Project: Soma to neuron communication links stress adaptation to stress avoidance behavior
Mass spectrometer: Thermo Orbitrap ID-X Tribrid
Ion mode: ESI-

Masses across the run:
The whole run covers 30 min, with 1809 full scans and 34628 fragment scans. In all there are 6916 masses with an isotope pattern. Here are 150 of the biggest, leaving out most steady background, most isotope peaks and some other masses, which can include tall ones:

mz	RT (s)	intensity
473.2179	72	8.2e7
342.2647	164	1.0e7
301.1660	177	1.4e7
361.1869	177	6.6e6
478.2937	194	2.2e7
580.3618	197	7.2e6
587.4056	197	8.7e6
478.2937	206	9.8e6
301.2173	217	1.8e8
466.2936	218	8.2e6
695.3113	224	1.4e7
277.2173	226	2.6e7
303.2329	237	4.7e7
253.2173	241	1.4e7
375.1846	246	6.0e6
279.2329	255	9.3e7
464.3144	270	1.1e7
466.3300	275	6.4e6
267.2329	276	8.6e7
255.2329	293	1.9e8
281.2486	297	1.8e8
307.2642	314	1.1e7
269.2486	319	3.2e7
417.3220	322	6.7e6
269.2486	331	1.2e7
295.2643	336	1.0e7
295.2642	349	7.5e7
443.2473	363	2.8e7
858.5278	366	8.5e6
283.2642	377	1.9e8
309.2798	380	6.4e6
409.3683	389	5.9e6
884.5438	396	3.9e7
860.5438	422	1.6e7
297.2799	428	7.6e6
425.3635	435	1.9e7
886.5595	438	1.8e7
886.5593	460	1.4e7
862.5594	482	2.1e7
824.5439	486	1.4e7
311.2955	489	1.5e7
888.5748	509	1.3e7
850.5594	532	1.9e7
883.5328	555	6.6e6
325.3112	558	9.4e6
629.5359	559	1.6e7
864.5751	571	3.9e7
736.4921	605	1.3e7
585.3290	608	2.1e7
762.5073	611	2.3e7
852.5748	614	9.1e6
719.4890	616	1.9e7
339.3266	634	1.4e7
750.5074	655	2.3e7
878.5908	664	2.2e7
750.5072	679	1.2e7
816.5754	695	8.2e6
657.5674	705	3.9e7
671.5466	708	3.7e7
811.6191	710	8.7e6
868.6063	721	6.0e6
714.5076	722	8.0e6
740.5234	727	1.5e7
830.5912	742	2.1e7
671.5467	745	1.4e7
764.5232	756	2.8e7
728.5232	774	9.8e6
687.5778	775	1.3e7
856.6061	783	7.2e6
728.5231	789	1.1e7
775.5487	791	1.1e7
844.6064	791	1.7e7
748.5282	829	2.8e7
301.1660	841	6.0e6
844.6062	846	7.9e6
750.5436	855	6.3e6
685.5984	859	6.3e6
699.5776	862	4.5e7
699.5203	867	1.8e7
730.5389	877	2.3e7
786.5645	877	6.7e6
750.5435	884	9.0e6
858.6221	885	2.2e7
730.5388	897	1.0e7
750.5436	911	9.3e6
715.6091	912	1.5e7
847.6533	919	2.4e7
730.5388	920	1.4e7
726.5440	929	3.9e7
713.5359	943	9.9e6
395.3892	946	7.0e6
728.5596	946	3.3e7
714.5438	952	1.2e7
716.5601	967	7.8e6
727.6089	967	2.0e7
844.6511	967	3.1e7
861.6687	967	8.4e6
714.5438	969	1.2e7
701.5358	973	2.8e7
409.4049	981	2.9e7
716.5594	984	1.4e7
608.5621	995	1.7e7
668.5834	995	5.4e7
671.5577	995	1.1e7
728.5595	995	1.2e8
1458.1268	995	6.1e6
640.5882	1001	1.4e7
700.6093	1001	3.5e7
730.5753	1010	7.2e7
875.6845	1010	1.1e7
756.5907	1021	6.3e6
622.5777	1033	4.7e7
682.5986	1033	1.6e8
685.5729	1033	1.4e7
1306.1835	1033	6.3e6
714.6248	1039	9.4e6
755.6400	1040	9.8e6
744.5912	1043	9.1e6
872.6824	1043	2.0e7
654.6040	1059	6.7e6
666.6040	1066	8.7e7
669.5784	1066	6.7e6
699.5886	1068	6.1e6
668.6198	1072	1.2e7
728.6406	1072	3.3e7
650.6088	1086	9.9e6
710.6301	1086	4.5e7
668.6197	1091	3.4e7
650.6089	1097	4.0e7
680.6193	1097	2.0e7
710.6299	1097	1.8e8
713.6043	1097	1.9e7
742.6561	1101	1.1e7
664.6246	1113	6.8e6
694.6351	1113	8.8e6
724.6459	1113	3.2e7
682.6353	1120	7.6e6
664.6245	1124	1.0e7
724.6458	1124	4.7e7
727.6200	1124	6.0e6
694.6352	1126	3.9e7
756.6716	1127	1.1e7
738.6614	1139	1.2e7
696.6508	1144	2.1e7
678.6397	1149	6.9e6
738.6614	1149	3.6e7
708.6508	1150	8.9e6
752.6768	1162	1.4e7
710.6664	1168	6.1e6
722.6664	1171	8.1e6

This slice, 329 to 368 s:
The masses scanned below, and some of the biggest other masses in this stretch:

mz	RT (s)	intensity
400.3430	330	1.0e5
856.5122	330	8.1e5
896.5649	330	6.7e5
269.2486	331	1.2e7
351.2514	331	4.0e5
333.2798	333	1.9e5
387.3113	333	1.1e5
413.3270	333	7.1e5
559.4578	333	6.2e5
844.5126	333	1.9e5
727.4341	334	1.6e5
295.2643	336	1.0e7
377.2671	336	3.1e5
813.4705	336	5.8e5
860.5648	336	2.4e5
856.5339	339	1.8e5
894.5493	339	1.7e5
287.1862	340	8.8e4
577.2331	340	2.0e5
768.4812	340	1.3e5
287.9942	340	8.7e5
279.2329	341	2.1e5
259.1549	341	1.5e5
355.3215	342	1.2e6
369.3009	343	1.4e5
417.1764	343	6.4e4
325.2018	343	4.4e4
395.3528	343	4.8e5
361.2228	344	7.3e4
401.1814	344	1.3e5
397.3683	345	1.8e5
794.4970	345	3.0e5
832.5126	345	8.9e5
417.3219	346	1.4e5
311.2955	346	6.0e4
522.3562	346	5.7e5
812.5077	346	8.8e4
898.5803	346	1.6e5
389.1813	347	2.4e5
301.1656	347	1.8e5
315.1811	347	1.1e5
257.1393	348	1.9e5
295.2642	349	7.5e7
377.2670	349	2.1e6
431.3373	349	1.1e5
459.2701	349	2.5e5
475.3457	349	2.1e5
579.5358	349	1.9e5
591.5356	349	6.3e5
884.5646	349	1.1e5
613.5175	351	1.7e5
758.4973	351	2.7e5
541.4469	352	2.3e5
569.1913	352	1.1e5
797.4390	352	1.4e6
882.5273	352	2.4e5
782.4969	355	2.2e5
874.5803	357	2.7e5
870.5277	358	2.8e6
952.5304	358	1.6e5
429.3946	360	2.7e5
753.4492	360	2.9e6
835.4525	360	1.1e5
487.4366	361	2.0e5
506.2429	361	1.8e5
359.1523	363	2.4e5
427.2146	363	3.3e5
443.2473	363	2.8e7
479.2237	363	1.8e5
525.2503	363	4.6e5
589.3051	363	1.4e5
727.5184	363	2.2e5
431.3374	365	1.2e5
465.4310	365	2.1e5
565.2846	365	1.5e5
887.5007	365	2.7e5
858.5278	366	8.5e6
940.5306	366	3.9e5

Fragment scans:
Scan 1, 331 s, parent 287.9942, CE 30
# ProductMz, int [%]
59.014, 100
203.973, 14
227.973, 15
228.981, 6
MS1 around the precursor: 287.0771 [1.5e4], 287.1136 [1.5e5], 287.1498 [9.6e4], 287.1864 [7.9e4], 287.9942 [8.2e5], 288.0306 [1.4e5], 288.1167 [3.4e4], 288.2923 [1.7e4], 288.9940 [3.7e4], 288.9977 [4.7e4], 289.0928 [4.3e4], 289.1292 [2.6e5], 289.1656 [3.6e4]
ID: Formula candidates: C8H8N3O5P2-, score 0.66. If right, neutral C8H9N3O5P2, [M-H]-. Under C8H8N3O5P2-: assigned ions: 227.973 C6H4N3O3P2-, 203.973 C4H4N3O3P2-, 59.014 C2H3O2-. Neutral losses: C2H4O2 to 227.973.

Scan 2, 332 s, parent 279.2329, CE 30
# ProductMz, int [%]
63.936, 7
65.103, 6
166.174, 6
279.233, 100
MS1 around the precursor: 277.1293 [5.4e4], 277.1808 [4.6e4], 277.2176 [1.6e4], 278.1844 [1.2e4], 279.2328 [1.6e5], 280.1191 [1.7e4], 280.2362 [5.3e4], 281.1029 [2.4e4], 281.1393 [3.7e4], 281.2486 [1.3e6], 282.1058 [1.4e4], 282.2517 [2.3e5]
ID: Ion formula probably C18H31O2-. This scan alone may not settle the call.

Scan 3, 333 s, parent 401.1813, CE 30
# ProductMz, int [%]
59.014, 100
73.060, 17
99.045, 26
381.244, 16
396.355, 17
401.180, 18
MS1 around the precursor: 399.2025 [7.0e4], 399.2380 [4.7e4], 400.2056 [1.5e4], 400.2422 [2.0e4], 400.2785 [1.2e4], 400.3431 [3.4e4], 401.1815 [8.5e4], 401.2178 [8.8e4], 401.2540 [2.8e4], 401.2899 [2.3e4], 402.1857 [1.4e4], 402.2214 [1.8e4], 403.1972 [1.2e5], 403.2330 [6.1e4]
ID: Ion formula probably C19H29O9-. The spectrum may be mixed.
Assigned peaks: 59.014: C2H3O2-; 99.045: C5H7O2-; 401.180: C19H29O9- (precursor)

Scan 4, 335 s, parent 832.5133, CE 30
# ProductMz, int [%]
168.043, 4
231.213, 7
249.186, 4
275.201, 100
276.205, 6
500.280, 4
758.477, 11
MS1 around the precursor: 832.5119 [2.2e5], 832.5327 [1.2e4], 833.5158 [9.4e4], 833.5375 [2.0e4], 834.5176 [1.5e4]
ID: PC 18:4_18:4, C44H72NO8P, [M+CH3COO]-; phosphatidylcholine by its class-specific fragments.
Assigned peaks: 168.043: C4H11NO4P-; 231.213: C17H27-; 249.186: C16H25O2-; 275.201: C18H27O2-; 500.280: C25H43NO7P-; 758.477: C43H69NO8P-

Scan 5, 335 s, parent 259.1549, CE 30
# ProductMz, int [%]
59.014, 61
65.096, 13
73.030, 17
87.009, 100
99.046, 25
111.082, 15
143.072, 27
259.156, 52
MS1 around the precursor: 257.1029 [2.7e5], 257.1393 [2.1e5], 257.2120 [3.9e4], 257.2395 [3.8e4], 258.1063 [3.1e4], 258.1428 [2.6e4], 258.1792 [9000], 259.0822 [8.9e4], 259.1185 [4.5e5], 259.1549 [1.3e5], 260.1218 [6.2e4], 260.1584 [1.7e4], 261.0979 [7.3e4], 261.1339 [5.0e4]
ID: Composition C13H23O5-; not identified further.
Assigned peaks: 59.014: C2H3O2-; 73.030: C3H5O2-; 87.009: C3H3O3-; 99.046: C5H7O2-; 111.082: C7H11O-; 143.072: C7H11O3-; 259.156: C13H23O5- (precursor)

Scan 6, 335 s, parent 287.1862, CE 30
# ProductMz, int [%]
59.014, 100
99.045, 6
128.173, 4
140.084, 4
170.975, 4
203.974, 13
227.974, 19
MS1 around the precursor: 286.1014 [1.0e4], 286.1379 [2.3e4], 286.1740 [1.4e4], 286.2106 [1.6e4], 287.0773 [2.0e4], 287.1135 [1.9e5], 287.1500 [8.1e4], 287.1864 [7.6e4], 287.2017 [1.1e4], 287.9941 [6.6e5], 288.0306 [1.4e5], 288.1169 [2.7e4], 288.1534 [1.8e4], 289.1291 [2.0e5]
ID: Ion formula probably C15H27O5-. This ion alone may not settle the call. The spectrum may be mixed.
Assigned peaks: 59.014: C2H3O2-; 99.045: C5H7O2-

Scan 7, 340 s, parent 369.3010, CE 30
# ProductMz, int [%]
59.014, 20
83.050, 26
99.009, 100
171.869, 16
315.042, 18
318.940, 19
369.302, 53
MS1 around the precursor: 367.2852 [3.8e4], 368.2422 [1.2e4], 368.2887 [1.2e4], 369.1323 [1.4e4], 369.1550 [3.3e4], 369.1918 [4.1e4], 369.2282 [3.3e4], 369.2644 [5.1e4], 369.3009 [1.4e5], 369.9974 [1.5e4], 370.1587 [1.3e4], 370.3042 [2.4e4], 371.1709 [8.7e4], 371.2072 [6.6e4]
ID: Ion C22H41O4-, likely [M-H]- of C22H42O4; structure open.
Assigned peaks: 59.014: C2H3O2-; 83.050: C5H7O-; 99.009: C4H3O3-; 369.302: C22H41O4- (precursor)
Chance of each structure for C22H42O4 [M-H]-: 4-octadecoxy-4-oxobutanoic acid, CCCCCCCCCCCCCCCCCCOC(=O)CCC(=O)O, p=11%; 4-(16-methylheptadecoxy)-4-oxobutanoic acid, CC(C)CCCCCCCCCCCCCCCOC(=O)CCC(=O)O, p=4%; Di(2-ethylhexyl) adipate, CCCCC(CC)COC(=O)CCCCC(=O)OCC(CC)CCCC, p=3%; none of these, p=82%

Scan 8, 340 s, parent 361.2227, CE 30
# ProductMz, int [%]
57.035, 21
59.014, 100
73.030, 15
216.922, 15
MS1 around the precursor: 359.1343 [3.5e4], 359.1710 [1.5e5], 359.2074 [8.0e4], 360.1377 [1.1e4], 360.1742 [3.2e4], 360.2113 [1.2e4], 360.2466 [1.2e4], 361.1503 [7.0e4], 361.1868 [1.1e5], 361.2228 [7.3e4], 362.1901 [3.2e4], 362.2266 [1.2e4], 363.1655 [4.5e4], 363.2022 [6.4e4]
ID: Composition C18H33O7-; not identified further.
Assigned peaks: 57.035: C3H5O-; 59.014: C2H3O2-; 73.030: C3H5O2-

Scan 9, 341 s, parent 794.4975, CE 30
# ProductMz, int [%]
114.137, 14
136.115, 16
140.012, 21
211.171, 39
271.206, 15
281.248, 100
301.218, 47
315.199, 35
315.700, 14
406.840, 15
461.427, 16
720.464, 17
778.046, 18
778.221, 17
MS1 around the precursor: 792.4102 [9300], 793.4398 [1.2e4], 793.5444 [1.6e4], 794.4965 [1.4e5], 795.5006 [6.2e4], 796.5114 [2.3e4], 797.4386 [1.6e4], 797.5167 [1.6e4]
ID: The fragments point to phosphatidylcholine: PC 13:1_20:5, C41H70NO8P, [M+CH3COO]-.
Assigned peaks: 140.012: C2H7NO4P-; 211.171: C13H23O2-; 271.206: C19H27O-; 281.248: C18H33O2-; 301.218: C20H29O2-; 315.199: C23H25N-•

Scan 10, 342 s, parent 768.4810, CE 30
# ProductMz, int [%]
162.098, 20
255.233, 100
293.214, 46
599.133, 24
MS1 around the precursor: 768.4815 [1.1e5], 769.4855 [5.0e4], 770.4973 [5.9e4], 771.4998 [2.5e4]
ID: Ion C41H71NO10P-, likely [M-H]- of C41H72NO10P; structure open. This scan alone may not settle the call.
Assigned peaks: 255.233: C16H31O2-
Chance of each structure for C41H72NO10P [M-H]-: CCCCCCCCCCCCCCCC(=O)OCC(COP(=O)(O)OCCN)OC(=O)CCCC=CCC1C=CC(=O)C1C=CC(O)CCCCC, p=17%; none of these, p=83%

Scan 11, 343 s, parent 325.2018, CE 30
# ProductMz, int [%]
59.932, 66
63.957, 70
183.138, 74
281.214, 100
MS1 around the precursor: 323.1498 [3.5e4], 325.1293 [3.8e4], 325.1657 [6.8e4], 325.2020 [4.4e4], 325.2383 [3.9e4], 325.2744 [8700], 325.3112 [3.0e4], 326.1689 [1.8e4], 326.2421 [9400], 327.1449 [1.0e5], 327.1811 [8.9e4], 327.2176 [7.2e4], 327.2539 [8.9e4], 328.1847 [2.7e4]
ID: Ion formula probably C18H29O5-. The spectrum may be mixed.

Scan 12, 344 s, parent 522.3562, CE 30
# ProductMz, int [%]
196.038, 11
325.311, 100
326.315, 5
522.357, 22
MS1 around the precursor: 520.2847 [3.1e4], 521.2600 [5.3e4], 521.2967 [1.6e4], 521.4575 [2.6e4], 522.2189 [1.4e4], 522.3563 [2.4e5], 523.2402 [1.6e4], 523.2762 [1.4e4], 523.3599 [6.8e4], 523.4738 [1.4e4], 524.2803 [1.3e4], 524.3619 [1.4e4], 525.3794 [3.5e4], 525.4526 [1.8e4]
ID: LPE 21:0, C26H54NO7P, [M-H]-; lysophosphatidylethanolamine by its class-specific fragments.
Assigned peaks: 196.038: C5H11NO5P-; 325.311: C21H41O2-; 522.357: C26H53NO7P- (precursor)

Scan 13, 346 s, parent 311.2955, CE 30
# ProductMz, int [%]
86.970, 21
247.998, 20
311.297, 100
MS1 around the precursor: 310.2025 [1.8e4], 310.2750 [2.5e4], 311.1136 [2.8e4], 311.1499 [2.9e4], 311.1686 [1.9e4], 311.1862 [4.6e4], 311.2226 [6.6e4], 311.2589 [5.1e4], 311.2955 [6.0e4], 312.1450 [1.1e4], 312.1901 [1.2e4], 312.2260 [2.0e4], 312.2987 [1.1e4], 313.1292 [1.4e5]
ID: Composition C20H39O2-; not identified further. This scan alone may not settle the call. The spectrum may be mixed.

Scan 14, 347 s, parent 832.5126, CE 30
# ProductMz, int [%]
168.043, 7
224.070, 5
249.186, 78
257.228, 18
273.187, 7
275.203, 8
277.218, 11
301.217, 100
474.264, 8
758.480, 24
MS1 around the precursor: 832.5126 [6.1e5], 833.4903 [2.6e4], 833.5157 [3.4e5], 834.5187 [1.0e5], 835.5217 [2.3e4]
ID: phosphatidylcholine; PC 16:3_20:5; C44H72NO8P; [M+CH3COO]-. Chain lengths come from the fragments; sn-positions and double-bond positions are open.
Assigned peaks: 168.043: C4H11NO4P-; 224.070: C7H15NO5P-; 249.186: C16H25O2-; 257.228: C19H29-; 273.187: C18H25O2-; 277.218: C18H29O2-; 301.217: C20H29O2-; 474.264: C23H41NO7P-

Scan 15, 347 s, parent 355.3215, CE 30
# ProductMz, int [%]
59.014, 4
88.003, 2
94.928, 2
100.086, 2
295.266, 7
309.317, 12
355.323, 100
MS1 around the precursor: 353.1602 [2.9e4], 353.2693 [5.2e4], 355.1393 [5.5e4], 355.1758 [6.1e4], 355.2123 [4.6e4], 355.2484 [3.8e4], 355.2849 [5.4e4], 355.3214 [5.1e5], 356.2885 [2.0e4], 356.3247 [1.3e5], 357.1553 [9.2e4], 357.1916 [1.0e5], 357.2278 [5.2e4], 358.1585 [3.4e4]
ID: Ion formula probably C22H43O3-. This scan alone may not settle the call.
Assigned peaks: 59.014: C2H3O2-; 309.317: C21H41O-; 355.323: C22H43O3- (precursor)

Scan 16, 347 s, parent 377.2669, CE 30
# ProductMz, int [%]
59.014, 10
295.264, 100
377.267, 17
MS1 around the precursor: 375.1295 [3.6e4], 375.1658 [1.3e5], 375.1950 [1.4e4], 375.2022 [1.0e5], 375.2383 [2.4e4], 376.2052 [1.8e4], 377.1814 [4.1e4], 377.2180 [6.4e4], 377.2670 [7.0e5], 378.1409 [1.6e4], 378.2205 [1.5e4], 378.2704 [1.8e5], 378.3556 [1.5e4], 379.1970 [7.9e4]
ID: Composition C21H38NaO4-; not identified further. This ion alone may not settle the call.
Assigned peaks: 59.014: C2H3O2-; 295.264: C19H35O2-; 377.267: C21H38NaO4- (precursor)

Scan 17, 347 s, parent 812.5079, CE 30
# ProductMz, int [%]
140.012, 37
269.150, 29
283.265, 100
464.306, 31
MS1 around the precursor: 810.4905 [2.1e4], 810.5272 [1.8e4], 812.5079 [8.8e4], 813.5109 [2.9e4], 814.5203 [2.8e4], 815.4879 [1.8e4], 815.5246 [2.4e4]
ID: Ion formula probably C43H75NO11P-.
Assigned peaks: 140.012: C2H7NO4P-; 283.265: C18H35O2-; 464.306: C27H45O4P-•

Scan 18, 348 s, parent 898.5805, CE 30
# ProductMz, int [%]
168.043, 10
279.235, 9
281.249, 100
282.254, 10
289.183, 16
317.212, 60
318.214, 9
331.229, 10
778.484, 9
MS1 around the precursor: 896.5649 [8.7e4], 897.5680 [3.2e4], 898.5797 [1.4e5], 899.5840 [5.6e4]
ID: A weak lead: PC 38:5;O2, C46H82NO10P, [M+CH3COO]-.
Assigned peaks: 168.043: C4H11NO4P-; 281.249: C18H33O2-; 289.183: C21H23N-•; 317.212: C20H29O3-

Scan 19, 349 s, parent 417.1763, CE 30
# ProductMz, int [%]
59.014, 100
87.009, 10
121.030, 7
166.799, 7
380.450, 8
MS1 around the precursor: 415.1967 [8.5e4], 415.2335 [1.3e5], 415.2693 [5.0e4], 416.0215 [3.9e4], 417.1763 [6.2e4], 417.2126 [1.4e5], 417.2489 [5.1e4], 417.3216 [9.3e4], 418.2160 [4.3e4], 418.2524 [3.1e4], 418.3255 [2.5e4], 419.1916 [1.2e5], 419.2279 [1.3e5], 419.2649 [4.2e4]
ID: Composition C19H29O10-; not identified further.
Assigned peaks: 59.014: C2H3O2-; 87.009: C3H3O3-; 121.030: C7H5O2-

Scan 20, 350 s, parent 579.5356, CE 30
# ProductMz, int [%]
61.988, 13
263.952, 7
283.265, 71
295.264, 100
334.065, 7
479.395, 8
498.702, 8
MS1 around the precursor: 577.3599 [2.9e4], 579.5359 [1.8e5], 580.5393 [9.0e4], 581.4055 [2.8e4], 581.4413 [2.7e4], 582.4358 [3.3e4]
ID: Composition C37H71O4-; not identified further.
Assigned peaks: 283.265: C18H35O2-; 295.264: C19H35O2-

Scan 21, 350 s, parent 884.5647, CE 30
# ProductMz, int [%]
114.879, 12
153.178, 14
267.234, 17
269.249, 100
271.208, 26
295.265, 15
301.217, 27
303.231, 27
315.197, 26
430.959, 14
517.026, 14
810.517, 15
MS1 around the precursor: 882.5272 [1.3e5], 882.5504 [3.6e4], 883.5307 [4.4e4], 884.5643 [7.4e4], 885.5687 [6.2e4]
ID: Comes out with scan 18, and the two masses fit one molecule, C46H82NO10P, as [M+CH3COO]- there and [M+HCOO]- here. That would make the ion C47H83NO12P-.
Assigned peaks: 267.234: C17H31O2-; 269.249: C17H33O2-; 271.208: C19H27O-; 295.265: C19H35O2-; 301.217: C20H29O2-; 315.197: C20H27O3-
Chance of each structure for C46H83NO10P [M+HCOO]-: CCCCCCCCCCCCCCCCCC(=O)OCC(COP(=O)(O)OCC[N+](C)(C)C)OC(=O)CCCC=CCC1C=CC(=O)C1C=CC(O)CCCCC, p=7%; CCCCCCCCCCCCCCCCCC(=O)OC(COC(=O)CCCC=CCC1C=CC(=O)C1C=CC(O)CCCCC)COP(=O)(O)OCC[N+](C)(C)C, p=3%; none of these, p=90%

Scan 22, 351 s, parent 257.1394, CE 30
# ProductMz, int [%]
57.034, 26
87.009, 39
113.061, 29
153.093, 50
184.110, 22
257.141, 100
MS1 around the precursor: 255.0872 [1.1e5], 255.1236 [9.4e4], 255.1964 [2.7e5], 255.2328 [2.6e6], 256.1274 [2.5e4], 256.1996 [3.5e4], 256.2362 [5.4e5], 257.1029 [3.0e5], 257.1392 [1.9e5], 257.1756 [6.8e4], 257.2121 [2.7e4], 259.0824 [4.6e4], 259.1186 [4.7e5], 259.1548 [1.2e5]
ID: Composition C13H21O5-; not identified further.
Assigned peaks: 57.034: C3H5O-; 87.009: C3H3O3-; 113.061: C6H9O2-; 153.093: C9H13O2-; 257.141: C13H21O5- (precursor)

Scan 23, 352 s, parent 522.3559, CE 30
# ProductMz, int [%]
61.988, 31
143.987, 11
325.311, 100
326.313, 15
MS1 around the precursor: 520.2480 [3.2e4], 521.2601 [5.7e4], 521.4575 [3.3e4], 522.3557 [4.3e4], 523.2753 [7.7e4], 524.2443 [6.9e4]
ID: Composition C26H53NO7P-; not identified further.
Assigned peaks: 325.311: C21H41O2-

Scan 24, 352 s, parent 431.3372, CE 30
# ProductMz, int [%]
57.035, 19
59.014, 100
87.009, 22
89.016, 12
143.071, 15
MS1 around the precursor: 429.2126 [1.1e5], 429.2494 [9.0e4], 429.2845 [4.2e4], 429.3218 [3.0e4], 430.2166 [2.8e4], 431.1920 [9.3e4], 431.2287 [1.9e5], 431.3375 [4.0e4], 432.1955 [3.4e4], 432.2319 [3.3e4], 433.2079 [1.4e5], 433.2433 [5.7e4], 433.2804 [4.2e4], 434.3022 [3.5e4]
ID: Composition C24H47O6-; not identified further. This ion alone may not settle the call.
Assigned peaks: 57.035: C3H5O-; 59.014: C2H3O2-; 87.009: C3H3O3-; 143.071: C7H11O3-

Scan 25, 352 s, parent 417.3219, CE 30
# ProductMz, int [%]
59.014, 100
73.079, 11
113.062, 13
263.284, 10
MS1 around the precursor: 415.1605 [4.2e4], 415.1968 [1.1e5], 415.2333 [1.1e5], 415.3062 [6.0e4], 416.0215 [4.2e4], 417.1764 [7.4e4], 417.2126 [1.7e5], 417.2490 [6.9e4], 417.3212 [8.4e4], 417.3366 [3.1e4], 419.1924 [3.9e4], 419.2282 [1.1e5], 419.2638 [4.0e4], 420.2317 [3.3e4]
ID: Composition C23H45O6-; not identified further.
Assigned peaks: 59.014: C2H3O2-; 113.062: C6H9O2-

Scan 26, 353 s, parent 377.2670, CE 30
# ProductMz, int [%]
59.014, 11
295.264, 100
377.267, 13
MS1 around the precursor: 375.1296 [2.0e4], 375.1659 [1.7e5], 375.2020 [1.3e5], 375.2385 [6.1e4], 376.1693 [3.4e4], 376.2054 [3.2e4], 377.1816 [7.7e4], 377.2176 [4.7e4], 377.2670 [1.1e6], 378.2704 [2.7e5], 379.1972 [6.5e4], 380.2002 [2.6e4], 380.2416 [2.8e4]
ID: Composition C21H38NaO4-; not identified further. This ion alone may not settle the call.
Assigned peaks: 59.014: C2H3O2-; 295.264: C19H35O2-; 377.267: C21H38NaO4- (precursor)

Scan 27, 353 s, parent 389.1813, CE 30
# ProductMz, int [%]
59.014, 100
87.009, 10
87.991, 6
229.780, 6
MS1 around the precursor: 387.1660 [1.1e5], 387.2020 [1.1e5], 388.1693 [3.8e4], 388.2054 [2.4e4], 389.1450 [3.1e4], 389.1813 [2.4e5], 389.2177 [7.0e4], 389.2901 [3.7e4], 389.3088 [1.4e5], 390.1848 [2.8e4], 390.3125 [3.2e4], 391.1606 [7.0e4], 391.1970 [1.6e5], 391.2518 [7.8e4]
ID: Composition C18H29O9-; not identified further.
Assigned peaks: 59.014: C2H3O2-; 87.009: C3H3O3-

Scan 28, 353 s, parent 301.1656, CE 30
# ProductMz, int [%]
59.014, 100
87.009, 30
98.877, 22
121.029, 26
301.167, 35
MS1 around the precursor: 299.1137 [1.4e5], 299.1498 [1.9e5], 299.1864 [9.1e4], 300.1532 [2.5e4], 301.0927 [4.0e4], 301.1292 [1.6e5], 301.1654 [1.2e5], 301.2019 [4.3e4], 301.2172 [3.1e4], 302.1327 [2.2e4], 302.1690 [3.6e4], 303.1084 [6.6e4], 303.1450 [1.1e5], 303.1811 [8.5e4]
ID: Composition C15H25O6-; not identified further.
Assigned peaks: 59.014: C2H3O2-; 87.009: C3H3O3-; 121.029: C7H5O2-; 301.167: C15H25O6- (precursor)

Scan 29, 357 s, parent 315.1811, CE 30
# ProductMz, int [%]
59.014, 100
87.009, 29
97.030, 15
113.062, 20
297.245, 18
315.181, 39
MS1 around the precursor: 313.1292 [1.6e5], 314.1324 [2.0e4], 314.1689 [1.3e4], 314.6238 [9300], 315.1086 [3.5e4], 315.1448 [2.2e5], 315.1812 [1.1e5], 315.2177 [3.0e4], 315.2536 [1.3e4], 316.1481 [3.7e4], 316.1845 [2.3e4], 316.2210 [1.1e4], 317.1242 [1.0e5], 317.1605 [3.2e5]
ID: Composition C16H27O6-; not identified further.
Assigned peaks: 59.014: C2H3O2-; 87.009: C3H3O3-; 97.030: C5H5O2-; 113.062: C6H9O2-; 315.181: C16H27O6- (precursor)

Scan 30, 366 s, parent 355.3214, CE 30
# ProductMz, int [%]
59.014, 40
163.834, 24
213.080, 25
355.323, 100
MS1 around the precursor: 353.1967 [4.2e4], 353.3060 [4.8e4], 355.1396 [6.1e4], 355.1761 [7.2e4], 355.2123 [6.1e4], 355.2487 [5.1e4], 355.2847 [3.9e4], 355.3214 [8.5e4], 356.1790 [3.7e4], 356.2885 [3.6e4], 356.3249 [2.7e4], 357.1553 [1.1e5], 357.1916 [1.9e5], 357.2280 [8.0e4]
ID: Ion formula probably C22H43O3-. The spectrum may be mixed.

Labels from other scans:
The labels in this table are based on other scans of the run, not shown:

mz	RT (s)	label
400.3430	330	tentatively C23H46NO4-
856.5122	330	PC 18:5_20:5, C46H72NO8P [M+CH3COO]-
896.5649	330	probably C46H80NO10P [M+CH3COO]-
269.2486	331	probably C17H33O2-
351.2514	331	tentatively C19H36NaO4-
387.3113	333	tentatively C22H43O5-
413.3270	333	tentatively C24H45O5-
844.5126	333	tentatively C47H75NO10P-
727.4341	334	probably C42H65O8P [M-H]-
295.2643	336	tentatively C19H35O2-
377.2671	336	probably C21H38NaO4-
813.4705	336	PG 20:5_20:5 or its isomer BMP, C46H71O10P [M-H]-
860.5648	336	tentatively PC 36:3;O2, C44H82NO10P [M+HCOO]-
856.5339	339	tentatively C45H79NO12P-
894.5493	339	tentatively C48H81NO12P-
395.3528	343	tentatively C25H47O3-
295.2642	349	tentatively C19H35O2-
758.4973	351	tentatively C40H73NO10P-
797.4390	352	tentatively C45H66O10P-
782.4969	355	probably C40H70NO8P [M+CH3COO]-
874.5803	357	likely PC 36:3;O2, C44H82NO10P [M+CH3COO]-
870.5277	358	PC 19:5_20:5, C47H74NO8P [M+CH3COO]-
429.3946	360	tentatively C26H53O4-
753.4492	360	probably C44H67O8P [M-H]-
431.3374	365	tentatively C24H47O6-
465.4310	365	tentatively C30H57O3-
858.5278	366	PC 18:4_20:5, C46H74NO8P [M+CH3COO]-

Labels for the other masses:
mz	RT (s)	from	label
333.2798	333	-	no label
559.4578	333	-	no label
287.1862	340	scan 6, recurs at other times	tentatively C15H27O5- (the spectrum may be mixed) (perhaps background, or a peak's tail)
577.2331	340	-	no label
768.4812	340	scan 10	probably C41H72NO10P [M-H]-
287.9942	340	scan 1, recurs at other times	no label (perhaps background, or a peak's tail)
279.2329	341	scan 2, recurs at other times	tentatively C18H31O2- (perhaps background, or a peak's tail)
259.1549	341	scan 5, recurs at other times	C13H23O5- (perhaps background, or a peak's tail)
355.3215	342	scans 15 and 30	tentatively C22H43O3-
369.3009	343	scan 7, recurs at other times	probably C22H42O4 [M-H]- (perhaps background, or a peak's tail)
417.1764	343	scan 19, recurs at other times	C19H29O10- (perhaps background, or a peak's tail)
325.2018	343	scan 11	tentatively C18H29O5- (the spectrum may be mixed)
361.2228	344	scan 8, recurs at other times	C18H33O7- (perhaps background, or a peak's tail)
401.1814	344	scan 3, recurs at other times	tentatively C19H29O9- (the spectrum may be mixed) (perhaps background, or a peak's tail)
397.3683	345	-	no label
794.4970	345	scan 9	PC 13:1_20:5, C41H70NO8P [M+CH3COO]-
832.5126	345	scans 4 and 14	PC 18:4_18:4, C44H72NO8P [M+CH3COO]-
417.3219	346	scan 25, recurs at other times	C23H45O6- (perhaps background, or a peak's tail)
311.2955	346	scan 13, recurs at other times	probably C20H39O2- (the spectrum may be mixed) (perhaps background, or a peak's tail)
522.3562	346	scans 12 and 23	LPE 21:0, C26H54NO7P [M-H]-
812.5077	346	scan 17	tentatively C43H75NO11P-
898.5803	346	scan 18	tentatively PC 38:5;O2, C46H82NO10P [M+CH3COO]-
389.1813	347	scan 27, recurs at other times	C18H29O9- (perhaps background, or a peak's tail)
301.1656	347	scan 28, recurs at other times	C15H25O6- (perhaps background, or a peak's tail)
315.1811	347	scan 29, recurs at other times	C16H27O6- (perhaps background, or a peak's tail)
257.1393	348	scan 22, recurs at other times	C13H21O5- (perhaps background, or a peak's tail)
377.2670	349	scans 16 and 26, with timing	probably [M-H+CH3COONa]- of the molecule that gives 295.2642 (tentatively C19H36O2)
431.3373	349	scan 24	probably C24H47O6-
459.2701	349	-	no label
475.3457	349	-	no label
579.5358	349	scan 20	C37H71O4-
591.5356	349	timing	probably [2M-H]- of the molecule that gives 295.2642 (tentatively C19H36O2)
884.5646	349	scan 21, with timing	probably [M+HCOO]- of the molecule that gives 898.5803 (tentatively PC 38:5;O2)
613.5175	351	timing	probably [2M+Na-2H]- of the molecule that gives 295.2642 (tentatively C19H36O2)
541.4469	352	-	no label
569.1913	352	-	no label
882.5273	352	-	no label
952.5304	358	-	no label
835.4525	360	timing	probably [M-H+CH3COONa]- of the molecule that gives 753.4492 (C44H67O8P)
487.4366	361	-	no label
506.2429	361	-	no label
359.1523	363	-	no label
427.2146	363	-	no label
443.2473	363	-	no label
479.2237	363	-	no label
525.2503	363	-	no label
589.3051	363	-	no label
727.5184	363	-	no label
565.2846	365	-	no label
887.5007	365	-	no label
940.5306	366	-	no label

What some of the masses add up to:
- At 346 s, 2 masses probably come from one molecule, tentatively PC 38:5;O2 (C46H82NO10P): 898.5803 [M+CH3COO]- and 884.5646 [M+HCOO]-.
- At 349 s, 4 masses probably come from one molecule, C19H36O2: 295.2642 [M-H]-, 377.2670 [M-H+CH3COONa]-, 591.5356 [2M-H]- and 613.5175 [2M+Na-2H]-.
- At 360 s, 2 masses probably come from one molecule, C44H67O8P: 753.4492 [M-H]- and 835.4525 [M-H+CH3COONa]-.